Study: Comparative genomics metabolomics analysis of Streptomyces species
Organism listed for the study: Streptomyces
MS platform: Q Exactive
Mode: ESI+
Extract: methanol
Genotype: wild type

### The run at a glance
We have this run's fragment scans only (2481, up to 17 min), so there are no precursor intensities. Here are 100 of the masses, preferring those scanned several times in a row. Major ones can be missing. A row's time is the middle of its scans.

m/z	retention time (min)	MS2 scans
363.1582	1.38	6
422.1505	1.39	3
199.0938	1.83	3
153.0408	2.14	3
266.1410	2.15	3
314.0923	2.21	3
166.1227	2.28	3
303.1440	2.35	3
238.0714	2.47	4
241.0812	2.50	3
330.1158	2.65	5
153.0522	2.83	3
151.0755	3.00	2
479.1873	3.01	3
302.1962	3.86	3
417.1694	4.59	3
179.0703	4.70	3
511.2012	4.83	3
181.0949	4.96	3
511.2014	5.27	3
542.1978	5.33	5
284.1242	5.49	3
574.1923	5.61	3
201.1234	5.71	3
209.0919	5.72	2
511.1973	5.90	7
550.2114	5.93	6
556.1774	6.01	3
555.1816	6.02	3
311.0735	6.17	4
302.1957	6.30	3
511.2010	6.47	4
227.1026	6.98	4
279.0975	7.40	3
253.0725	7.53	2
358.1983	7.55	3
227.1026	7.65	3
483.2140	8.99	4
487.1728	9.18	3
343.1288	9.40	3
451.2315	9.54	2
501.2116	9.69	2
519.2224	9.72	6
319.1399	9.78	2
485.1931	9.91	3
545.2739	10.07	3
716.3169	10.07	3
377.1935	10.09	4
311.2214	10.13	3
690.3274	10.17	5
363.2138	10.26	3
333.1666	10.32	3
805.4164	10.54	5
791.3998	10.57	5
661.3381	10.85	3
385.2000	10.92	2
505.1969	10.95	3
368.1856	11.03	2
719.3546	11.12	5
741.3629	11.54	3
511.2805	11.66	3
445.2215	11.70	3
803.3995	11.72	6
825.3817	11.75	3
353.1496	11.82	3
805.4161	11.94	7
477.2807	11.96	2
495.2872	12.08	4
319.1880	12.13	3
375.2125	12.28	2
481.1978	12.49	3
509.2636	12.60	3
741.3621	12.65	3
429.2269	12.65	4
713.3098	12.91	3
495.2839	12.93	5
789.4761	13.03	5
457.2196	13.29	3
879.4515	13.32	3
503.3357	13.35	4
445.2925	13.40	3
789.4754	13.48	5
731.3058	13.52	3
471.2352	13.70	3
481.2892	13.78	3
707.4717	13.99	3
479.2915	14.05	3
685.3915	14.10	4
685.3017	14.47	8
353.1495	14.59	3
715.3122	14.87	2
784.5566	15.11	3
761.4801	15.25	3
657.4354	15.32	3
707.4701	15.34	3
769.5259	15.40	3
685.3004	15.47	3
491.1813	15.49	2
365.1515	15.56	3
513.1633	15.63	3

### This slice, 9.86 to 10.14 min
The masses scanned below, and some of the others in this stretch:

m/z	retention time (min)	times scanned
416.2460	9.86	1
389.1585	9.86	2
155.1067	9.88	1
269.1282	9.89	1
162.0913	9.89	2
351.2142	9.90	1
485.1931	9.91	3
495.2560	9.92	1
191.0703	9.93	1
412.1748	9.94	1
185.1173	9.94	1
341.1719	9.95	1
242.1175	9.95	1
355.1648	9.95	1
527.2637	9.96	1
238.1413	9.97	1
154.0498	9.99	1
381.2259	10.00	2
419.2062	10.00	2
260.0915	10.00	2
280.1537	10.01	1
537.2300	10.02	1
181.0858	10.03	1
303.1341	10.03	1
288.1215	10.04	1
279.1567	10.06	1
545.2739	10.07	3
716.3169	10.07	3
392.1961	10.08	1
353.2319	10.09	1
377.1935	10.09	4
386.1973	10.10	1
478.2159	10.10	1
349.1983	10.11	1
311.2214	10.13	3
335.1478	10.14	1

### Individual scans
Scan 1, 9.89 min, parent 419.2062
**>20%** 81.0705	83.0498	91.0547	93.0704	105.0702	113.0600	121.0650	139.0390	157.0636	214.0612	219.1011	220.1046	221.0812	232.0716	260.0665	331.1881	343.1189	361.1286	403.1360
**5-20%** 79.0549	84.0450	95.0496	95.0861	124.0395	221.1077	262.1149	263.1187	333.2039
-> Low-mass fragments fit 139.0390 C7H7O3+, 124.0395 C6H6NO2+, 121.0650 C8H9O+, 113.0600 C6H9O2+, 105.0702 C8H9+, 95.0861 C7H11+, 95.0496 C6H7O+, 93.0704 C7H9+, 91.0547 C7H7+, 84.0450 C4H6NO+, 83.0498 C5H7O+. Formula: undetermined. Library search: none.

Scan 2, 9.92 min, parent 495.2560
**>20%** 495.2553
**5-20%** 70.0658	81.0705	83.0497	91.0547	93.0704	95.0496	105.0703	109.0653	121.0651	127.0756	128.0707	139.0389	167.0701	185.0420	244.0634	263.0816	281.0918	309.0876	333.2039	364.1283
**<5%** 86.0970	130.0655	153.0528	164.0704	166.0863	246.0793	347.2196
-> Best ion formula, uncertain: C22H35N6O7+. The call may need more than this one scan. (p = 0.53).
Annotated peaks: 70.0658 = C4H8N+; 81.0705 = C6H9+; 83.0497 = C5H7O+; 86.0970 = C5H12N+; 91.0547 = C7H7+; 93.0704 = C7H9+; 95.0496 = C6H7O+; 105.0703 = C8H9+; 109.0653 = C7H9O+; 121.0651 = C8H9O+; 127.0756 = C7H11O2+; 128.0707 = C6H10NO2+; 130.0655 = C9H8N+; 139.0389 = C7H7O3+; 164.0704 = C9H10NO2+; 166.0863 = C9H12NO2+; 167.0701 = C9H11O3+; 246.0793 = C16H10N2O+•; 263.0816 = C16H11N2O2+; 333.2039 = C16H25N6O2+; 347.2196 = C17H27N6O2+; 495.2553 = C22H35N6O7+ precursor
Candidates for C22H34N6O7 [M+H]+, with the chance of each: NCC(=O)N1CCCC1C(=O)N1CCCC1C(=O)N1CCCC1C(=O)NC(CCC(N)=O)C(=O)O (in silico) (0.10); something else (0.90)

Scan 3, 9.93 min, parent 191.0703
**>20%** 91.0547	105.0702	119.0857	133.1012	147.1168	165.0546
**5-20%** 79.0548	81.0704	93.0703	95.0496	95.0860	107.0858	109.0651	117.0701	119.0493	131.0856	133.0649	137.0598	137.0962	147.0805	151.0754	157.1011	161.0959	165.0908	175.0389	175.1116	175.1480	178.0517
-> Composition C11H11O3+; not identified further. (p = 1.00).
Annotated peaks: 79.0548 = C6H7+; 91.0547 = C7H7+; 93.0703 = C7H9+ (loss of C4H2O3); 95.0496 = C6H7O+ (loss of C5H4O2); 105.0702 = C8H9+ (loss of C3H2O3); 107.0858 = C8H11+ (loss of C3O3); 109.0651 = C7H9O+ (loss of C4H2O2); 117.0701 = C9H9+ (loss of C2H2O3); 119.0493 = C8H7O+ (loss of C3H4O2); 119.0857 = C9H11+ (loss of C2O3); 133.0649 = C9H9O+ (loss of C2H2O2); 137.0598 = C8H9O2+ (loss of C3H2O); 147.0805 = C10H11O+ (loss of CO2); 165.0546 = C9H9O3+ (loss of C2H2); 175.0389 = C10H7O3+ (loss of CH4)

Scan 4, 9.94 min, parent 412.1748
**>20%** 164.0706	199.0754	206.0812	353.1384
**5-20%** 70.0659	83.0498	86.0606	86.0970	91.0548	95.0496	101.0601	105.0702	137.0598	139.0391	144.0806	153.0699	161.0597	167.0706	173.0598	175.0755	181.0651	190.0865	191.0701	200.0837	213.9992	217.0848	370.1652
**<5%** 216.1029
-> Precursor loses C2H2O to 370.1652. Low-mass fragments fit 167.0706 C9H11O3+, 144.0806 C10H10N+, 139.0391 C7H7O3+, 137.0598 C8H9O2+, 105.0702 C8H9+, 101.0601 C5H9O2+, 95.0496 C6H7O+, 91.0548 C7H7+, 86.0970 C5H12N+, 86.0606 C4H8NO+. Tentative formulas, best first: C23H26NO6+, score 0.40. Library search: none.

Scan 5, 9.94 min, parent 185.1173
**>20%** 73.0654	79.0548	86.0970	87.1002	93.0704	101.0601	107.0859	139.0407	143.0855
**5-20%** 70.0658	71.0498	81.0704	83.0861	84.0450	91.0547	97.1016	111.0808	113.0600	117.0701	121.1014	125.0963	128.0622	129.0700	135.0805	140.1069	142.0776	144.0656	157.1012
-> Precursor loses C2H4O2 to 125.0963. Low-mass fragments fit 140.1069 C8H14NO+, 125.0963 C8H13O+, 121.1014 C9H13+, 113.0600 C6H9O2+, 111.0808 C7H11O+, 107.0859 C8H11+, 101.0601 C5H9O2+, 97.1016 C7H13+, 93.0704 C7H9+, 83.0861 C6H11+, 81.0704 C6H9+, 79.0548 C6H7+. Formula: undetermined. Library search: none.

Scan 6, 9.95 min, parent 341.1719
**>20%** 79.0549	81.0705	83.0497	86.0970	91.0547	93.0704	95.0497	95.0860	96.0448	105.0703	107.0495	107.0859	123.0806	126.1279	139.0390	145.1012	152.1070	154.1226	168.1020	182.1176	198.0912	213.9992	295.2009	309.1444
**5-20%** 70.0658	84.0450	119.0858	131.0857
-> Low-mass fragments fit 154.1226 C9H16NO+, 152.1070 C9H14NO+, 145.1012 C11H13+, 139.0390 C7H7O3+, 131.0857 C10H11+, 126.1279 C8H16N+, 123.0806 C8H11O+, 119.0858 C9H11+, 107.0859 C8H11+, 107.0495 C7H7O+, 105.0703 C8H9+, 96.0448 C5H6NO+, 95.0860 C7H11+, 95.0497 C6H7O+, 93.0704 C7H9+, 91.0547 C7H7+, 86.0970 C5H12N+, 84.0450 C4H6NO+, 83.0497 C5H7O+, 81.0705 C6H9+. Formula: undetermined. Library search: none.

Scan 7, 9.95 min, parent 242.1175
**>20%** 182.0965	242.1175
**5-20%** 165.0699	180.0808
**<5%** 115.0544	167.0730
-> C15H16NO2+; most likely C15H15NO2 as [M+H]+. No structure assigned. (p = 0.97).
Annotated peaks: 165.0699 = C13H9+ (loss of C2H7NO2); 180.0808 = C13H10N+ (loss of C2H6O2); 182.0965 = C13H12N+ (loss of C2H4O2); 242.1175 = C15H16NO2+ precursor

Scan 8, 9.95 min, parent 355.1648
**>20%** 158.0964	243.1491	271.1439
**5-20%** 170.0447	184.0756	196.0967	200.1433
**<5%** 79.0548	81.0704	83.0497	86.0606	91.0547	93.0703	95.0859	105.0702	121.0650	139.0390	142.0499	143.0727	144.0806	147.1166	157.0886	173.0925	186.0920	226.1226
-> Best ion formula, uncertain: C20H23N2O4+. (p = 0.66).
Annotated peaks: 81.0704 = C6H9+; 144.0806 = C10H10N+; 158.0964 = C11H12N+; 170.0447 = C7H8NO4+; 184.0756 = C12H10NO+; 196.0967 = C10H14NO3+; 200.1433 = C14H18N+; 243.1491 = C15H19N2O+; 271.1439 = C16H19N2O2+ (loss of C4H4O2)
Candidates for C20H22N2O4 [M+H]+, with the chance of each: CC(=O)CC(=O)N1C(=O)C2C3C(=O)N(C)c4cccc(c43)CC2C1(C)C (in silico) (0.08); Asperorydine H, CNc1cccc2c1C(=O)C1C3C(O)=C(C(C)=O)C(=O)N3C(C)(C)C1C2 (0.03); something else (0.89)

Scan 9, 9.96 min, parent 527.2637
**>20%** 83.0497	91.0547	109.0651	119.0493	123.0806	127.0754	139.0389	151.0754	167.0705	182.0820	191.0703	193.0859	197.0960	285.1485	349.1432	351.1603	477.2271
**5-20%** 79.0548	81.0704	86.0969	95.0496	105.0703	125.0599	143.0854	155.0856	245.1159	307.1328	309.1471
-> The ion is best explained as C30H39O8+.
Annotated peaks: 79.0548 = C6H7+; 81.0704 = C6H9+; 83.0497 = C5H7O+; 91.0547 = C7H7+; 95.0496 = C6H7O+; 105.0703 = C8H9+; 109.0651 = C7H9O+; 119.0493 = C8H7O+; 123.0806 = C8H11O+; 125.0599 = C7H9O2+; 127.0754 = C7H11O2+; 139.0389 = C7H7O3+; 143.0854 = C11H11+; 151.0754 = C9H11O2+; 155.0856 = C12H11+; 167.0705 = C9H11O3+; 191.0703 = C11H11O3+; 193.0859 = C11H13O3+; 197.0960 = C14H13O+; 285.1485 = C18H21O3+; 307.1328 = C20H19O3+; 349.1432 = C22H21O4+; 351.1603 = C22H23O4+; 477.2271 = C29H33O6+

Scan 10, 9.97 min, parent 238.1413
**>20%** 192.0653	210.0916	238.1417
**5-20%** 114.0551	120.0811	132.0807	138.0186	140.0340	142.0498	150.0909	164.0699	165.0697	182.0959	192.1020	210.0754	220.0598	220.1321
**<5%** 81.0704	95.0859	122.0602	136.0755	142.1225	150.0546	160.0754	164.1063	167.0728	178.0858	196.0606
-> Best ion formula, uncertain: C11H21NNaO3+. Another ion of the same compound would help confirm this.

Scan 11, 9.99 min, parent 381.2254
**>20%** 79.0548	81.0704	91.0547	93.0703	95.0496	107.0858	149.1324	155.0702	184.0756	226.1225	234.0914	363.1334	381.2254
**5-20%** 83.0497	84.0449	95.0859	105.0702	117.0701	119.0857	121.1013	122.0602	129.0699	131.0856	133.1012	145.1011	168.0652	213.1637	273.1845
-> Low-mass fragments fit 155.0702 C8H11O3+, 149.1324 C11H17+, 145.1011 C11H13+, 133.1012 C10H13+, 131.0856 C10H11+, 129.0699 C10H9+, 122.0602 C7H8NO+, 121.1013 C9H13+, 119.0857 C9H11+, 117.0701 C9H9+, 107.0858 C8H11+, 105.0702 C8H9+, 95.0859 C7H11+, 95.0496 C6H7O+, 93.0703 C7H9+, 91.0547 C7H7+, 84.0449 C4H6NO+, 83.0497 C5H7O+, 81.0704 C6H9+, 79.0548 C6H7+. Formula: undetermined. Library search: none.

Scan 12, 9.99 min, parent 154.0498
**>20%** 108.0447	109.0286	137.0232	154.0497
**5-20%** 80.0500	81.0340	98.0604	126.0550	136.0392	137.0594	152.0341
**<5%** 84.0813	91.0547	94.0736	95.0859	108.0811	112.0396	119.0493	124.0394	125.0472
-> C7H8NO3+; most likely C7H7NO3 as [M+H]+. No structure assigned. (p = 0.75).
Annotated peaks: 80.0500 = C5H6N+ (loss of C2H2O3); 81.0340 = C5H5O+ (loss of C2H3NO2); 98.0604 = C5H8NO+ (loss of C2O2); 108.0447 = C6H6NO+ (loss of CH2O2); 109.0286 = C6H5O2+ (loss of CH3NO); 126.0550 = C6H8NO2+ (loss of CO); 136.0392 = C7H6NO2+ (loss of H2O); 137.0232 = C7H5O3+ (loss of NH3); 154.0497 = C7H8NO3+ precursor

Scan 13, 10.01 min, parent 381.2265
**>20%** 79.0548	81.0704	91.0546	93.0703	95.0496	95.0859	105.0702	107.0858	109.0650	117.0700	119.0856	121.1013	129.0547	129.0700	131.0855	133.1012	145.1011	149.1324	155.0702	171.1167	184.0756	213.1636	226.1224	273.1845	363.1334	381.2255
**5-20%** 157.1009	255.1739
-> Low-mass fragments fit 171.1167 C13H15+, 155.0702 C8H11O3+, 149.1324 C11H17+, 145.1011 C11H13+, 133.1012 C10H13+, 131.0855 C10H11+, 129.0700 C10H9+, 129.0547 C6H9O3+, 121.1013 C9H13+, 119.0856 C9H11+, 117.0700 C9H9+, 109.0650 C7H9O+, 107.0858 C8H11+, 105.0702 C8H9+, 95.0859 C7H11+, 95.0496 C6H7O+, 93.0703 C7H9+, 91.0546 C7H7+, 81.0704 C6H9+, 79.0548 C6H7+. Formula: undetermined. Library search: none.

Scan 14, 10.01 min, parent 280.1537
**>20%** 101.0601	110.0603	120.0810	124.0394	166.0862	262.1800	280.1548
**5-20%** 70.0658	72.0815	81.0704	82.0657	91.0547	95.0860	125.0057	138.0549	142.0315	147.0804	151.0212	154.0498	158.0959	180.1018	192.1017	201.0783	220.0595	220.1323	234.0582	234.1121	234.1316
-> Best ion formula, uncertain: C15H22NO4+. (p = 0.51).
Annotated peaks: 70.0658 = C4H8N+; 72.0815 = C4H10N+; 81.0704 = C6H9+; 82.0657 = C5H8N+; 91.0547 = C7H7+; 95.0860 = C7H11+; 101.0601 = C5H9O2+; 110.0603 = C6H8NO+; 120.0810 = C8H10N+; 124.0394 = C6H6NO2+; 138.0549 = C7H8NO2+; 147.0804 = C10H11O+; 154.0498 = C7H8NO3+; 158.0959 = C11H12N+; 166.0862 = C9H12NO2+; 180.1018 = C10H14NO2+; 192.1017 = C11H14NO2+ (loss of C4H8O2); 234.1121 = C13H16NO3+ (loss of C2H6O); 280.1548 = C15H22NO4+ precursor

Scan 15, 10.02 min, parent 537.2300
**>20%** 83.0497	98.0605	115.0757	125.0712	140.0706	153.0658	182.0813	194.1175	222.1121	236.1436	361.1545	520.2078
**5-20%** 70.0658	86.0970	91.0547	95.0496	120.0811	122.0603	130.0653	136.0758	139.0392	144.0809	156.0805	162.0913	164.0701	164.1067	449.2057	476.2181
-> Low-mass fragments fit 162.0913 C10H12NO+, 153.0658 C7H9N2O2+, 144.0809 C10H10N+, 140.0706 C7H10NO2+, 139.0392 C7H7O3+, 136.0758 C8H10NO+, 130.0653 C9H8N+, 125.0712 C6H9N2O+, 122.0603 C7H8NO+, 120.0811 C8H10N+, 115.0757 C6H11O2+, 98.0605 C5H8NO+, 95.0496 C6H7O+, 91.0547 C7H7+, 86.0970 C5H12N+, 83.0497 C5H7O+. Formula: undetermined. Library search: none.

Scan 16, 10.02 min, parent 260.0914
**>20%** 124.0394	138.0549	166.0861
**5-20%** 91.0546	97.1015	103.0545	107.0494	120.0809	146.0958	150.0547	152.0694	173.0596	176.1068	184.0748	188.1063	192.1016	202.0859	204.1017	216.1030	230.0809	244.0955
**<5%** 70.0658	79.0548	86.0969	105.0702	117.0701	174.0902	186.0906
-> Best ion formula, uncertain: C14H14NO4+. (p = 0.60).
Annotated peaks: 91.0546 = C7H7+; 103.0545 = C8H7+; 105.0702 = C8H9+; 107.0494 = C7H7O+; 117.0701 = C9H9+; 120.0809 = C8H10N+; 124.0394 = C6H6NO2+; 138.0549 = C7H8NO2+; 146.0958 = C10H12N+; 150.0547 = C8H8NO2+; 173.0596 = C11H9O2+ (loss of C3H5NO2); 176.1068 = C11H14NO+ (loss of C3O3); 202.0859 = C12H12NO2+ (loss of C2H2O2); 204.1017 = C12H14NO2+ (loss of C2O2); 216.1030 = C13H14NO2+ (loss of CO2); 230.0809 = C13H12NO3+ (loss of CH2O)

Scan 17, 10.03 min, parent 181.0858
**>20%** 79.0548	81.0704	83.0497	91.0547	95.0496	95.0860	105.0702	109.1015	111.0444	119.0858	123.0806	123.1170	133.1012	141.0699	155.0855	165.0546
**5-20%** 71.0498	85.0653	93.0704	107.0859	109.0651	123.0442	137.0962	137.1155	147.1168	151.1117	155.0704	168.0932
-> Composition C10H13O3+; not identified further. (p = 0.99).
Annotated peaks: 71.0498 = C4H7O+; 79.0548 = C6H7+; 81.0704 = C6H9+; 83.0497 = C5H7O+ (loss of C5H6O2); 85.0653 = C5H9O+ (loss of C5H4O2); 91.0547 = C7H7+ (loss of C3H6O3); 93.0704 = C7H9+ (loss of C3H4O3); 95.0496 = C6H7O+ (loss of C4H6O2); 95.0860 = C7H11+ (loss of C3H2O3); 105.0702 = C8H9+ (loss of C2H4O3); 107.0859 = C8H11+ (loss of C2H2O3); 109.0651 = C7H9O+ (loss of C3H4O2); 109.1015 = C8H13+ (loss of C2O3); 111.0444 = C6H7O2+ (loss of C4H6O); 119.0858 = C9H11+ (loss of CH2O3); 123.0442 = C7H7O2+ (loss of C3H6O); 123.0806 = C8H11O+ (loss of C2H2O2); 137.0962 = C9H13O+ (loss of CO2); 155.0704 = C8H11O3+ (loss of C2H2); 165.0546 = C9H9O3+ (loss of CH4)

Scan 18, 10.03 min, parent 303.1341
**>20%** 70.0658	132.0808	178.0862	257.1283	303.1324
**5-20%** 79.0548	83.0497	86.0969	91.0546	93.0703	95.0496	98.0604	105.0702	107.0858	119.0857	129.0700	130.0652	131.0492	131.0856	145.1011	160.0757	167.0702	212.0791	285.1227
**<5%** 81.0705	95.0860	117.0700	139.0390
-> C16H19N2O4+; most likely C16H18N2O4 as [M+H]+. No structure assigned. (p = 0.96). Likely class: Carboxylic acids and derivatives.
Annotated peaks: 70.0658 = C4H8N+; 79.0548 = C6H7+; 81.0705 = C6H9+; 83.0497 = C5H7O+; 86.0969 = C5H12N+; 91.0546 = C7H7+; 93.0703 = C7H9+; 95.0496 = C6H7O+; 95.0860 = C7H11+; 98.0604 = C5H8NO+; 105.0702 = C8H9+; 107.0858 = C8H11+; 117.0700 = C9H9+; 119.0857 = C9H11+; 129.0700 = C10H9+; 130.0652 = C9H8N+; 131.0492 = C9H7O+; 131.0856 = C10H11+; 132.0808 = C9H10N+; 139.0390 = C7H7O3+; 145.1011 = C11H13+; 160.0757 = C10H10NO+; 167.0702 = C9H11O3+; 178.0862 = C10H12NO2+; 257.1283 = C15H17N2O2+ (loss of CH2O2); 303.1324 = C16H19N2O4+ precursor
Candidates for C16H18N2O4 [M+H]+, with the chance of each: O=C(O)CN1C(=O)C2CCCN2C(=O)C1Cc1ccccc1 (in silico) (0.16); something else (0.84)

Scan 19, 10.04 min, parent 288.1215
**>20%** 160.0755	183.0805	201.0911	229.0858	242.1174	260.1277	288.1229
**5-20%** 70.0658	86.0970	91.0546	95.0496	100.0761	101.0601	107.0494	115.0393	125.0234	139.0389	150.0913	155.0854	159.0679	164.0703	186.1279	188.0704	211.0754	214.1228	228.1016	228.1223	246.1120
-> Precursor loses CO to 260.1277, CH2O2 to 242.1174, C2H4O2 to 228.1016. Low-mass fragments fit 160.0755 C10H10NO+, 155.0854 C12H11+, 150.0913 C9H12NO+, 139.0389 C7H7O3+, 125.0234 C6H5O3+, 115.0393 C5H7O3+, 107.0494 C7H7O+, 101.0601 C5H9O2+, 100.0761 C5H10NO+, 95.0496 C6H7O+, 91.0546 C7H7+, 86.0970 C5H12N+. Formula: undetermined. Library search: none.

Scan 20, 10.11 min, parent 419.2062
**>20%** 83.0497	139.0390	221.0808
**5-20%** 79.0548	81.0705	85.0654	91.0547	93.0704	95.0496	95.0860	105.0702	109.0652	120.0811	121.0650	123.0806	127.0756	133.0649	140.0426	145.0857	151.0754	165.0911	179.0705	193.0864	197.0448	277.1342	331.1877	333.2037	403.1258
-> Tentative formulas, best first: C23H31O7+, score 0.84. Top candidate: [M+H]+ of C23H30O7. Under C23H31O7+: fragment formulas: 221.0808 C12H13O4+, 197.0448 C9H9O5+, 193.0864 C11H13O3+, 179.0705 C10H11O3+, 165.0911 C10H13O2+, 151.0754 C9H11O2+, 145.0857 C7H13O3+, 139.0390 C7H7O3+, 133.0649 C9H9O+, 127.0756 C7H11O2+, 123.0806 C8H11O+, 121.0650 C8H9O+, 109.0652 C7H9O+, 105.0702 C8H9+, 95.0860 C7H11+, 95.0496 C6H7O+, 93.0704 C7H9+, 91.0547 C7H7+, 85.0654 C5H9O+, 83.0497 C5H7O+, 81.0705 C6H9+, 79.0548 C6H7+. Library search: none. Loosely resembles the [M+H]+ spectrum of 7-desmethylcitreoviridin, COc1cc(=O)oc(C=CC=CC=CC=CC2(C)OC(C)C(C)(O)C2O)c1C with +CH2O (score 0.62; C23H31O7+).

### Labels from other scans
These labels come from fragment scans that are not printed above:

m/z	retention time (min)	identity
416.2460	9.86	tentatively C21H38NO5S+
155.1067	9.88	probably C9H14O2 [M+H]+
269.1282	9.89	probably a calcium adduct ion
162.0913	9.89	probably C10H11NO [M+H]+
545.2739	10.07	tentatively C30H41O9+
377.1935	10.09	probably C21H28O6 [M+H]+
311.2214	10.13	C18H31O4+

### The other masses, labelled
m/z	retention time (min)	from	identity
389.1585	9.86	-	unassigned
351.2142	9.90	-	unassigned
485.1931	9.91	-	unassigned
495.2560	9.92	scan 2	tentatively C22H35N6O7+
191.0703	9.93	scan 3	C11H11O3+
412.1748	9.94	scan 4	unassigned
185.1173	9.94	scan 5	unassigned
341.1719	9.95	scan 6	unassigned
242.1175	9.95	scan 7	probably C15H15NO2 [M+H]+
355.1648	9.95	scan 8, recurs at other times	tentatively C20H23N2O4+ (perhaps background, or a peak's tail)
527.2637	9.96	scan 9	C30H39O8+
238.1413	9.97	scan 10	tentatively C11H21NNaO3+
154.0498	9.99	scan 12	probably C7H7NO3 [M+H]+
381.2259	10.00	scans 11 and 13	unassigned
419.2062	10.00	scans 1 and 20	unassigned
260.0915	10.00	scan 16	tentatively C14H14NO4+
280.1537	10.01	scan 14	tentatively C15H22NO4+
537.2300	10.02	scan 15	unassigned
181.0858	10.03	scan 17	C10H13O3+
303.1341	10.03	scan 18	probably C16H18N2O4 [M+H]+
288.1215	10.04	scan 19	unassigned
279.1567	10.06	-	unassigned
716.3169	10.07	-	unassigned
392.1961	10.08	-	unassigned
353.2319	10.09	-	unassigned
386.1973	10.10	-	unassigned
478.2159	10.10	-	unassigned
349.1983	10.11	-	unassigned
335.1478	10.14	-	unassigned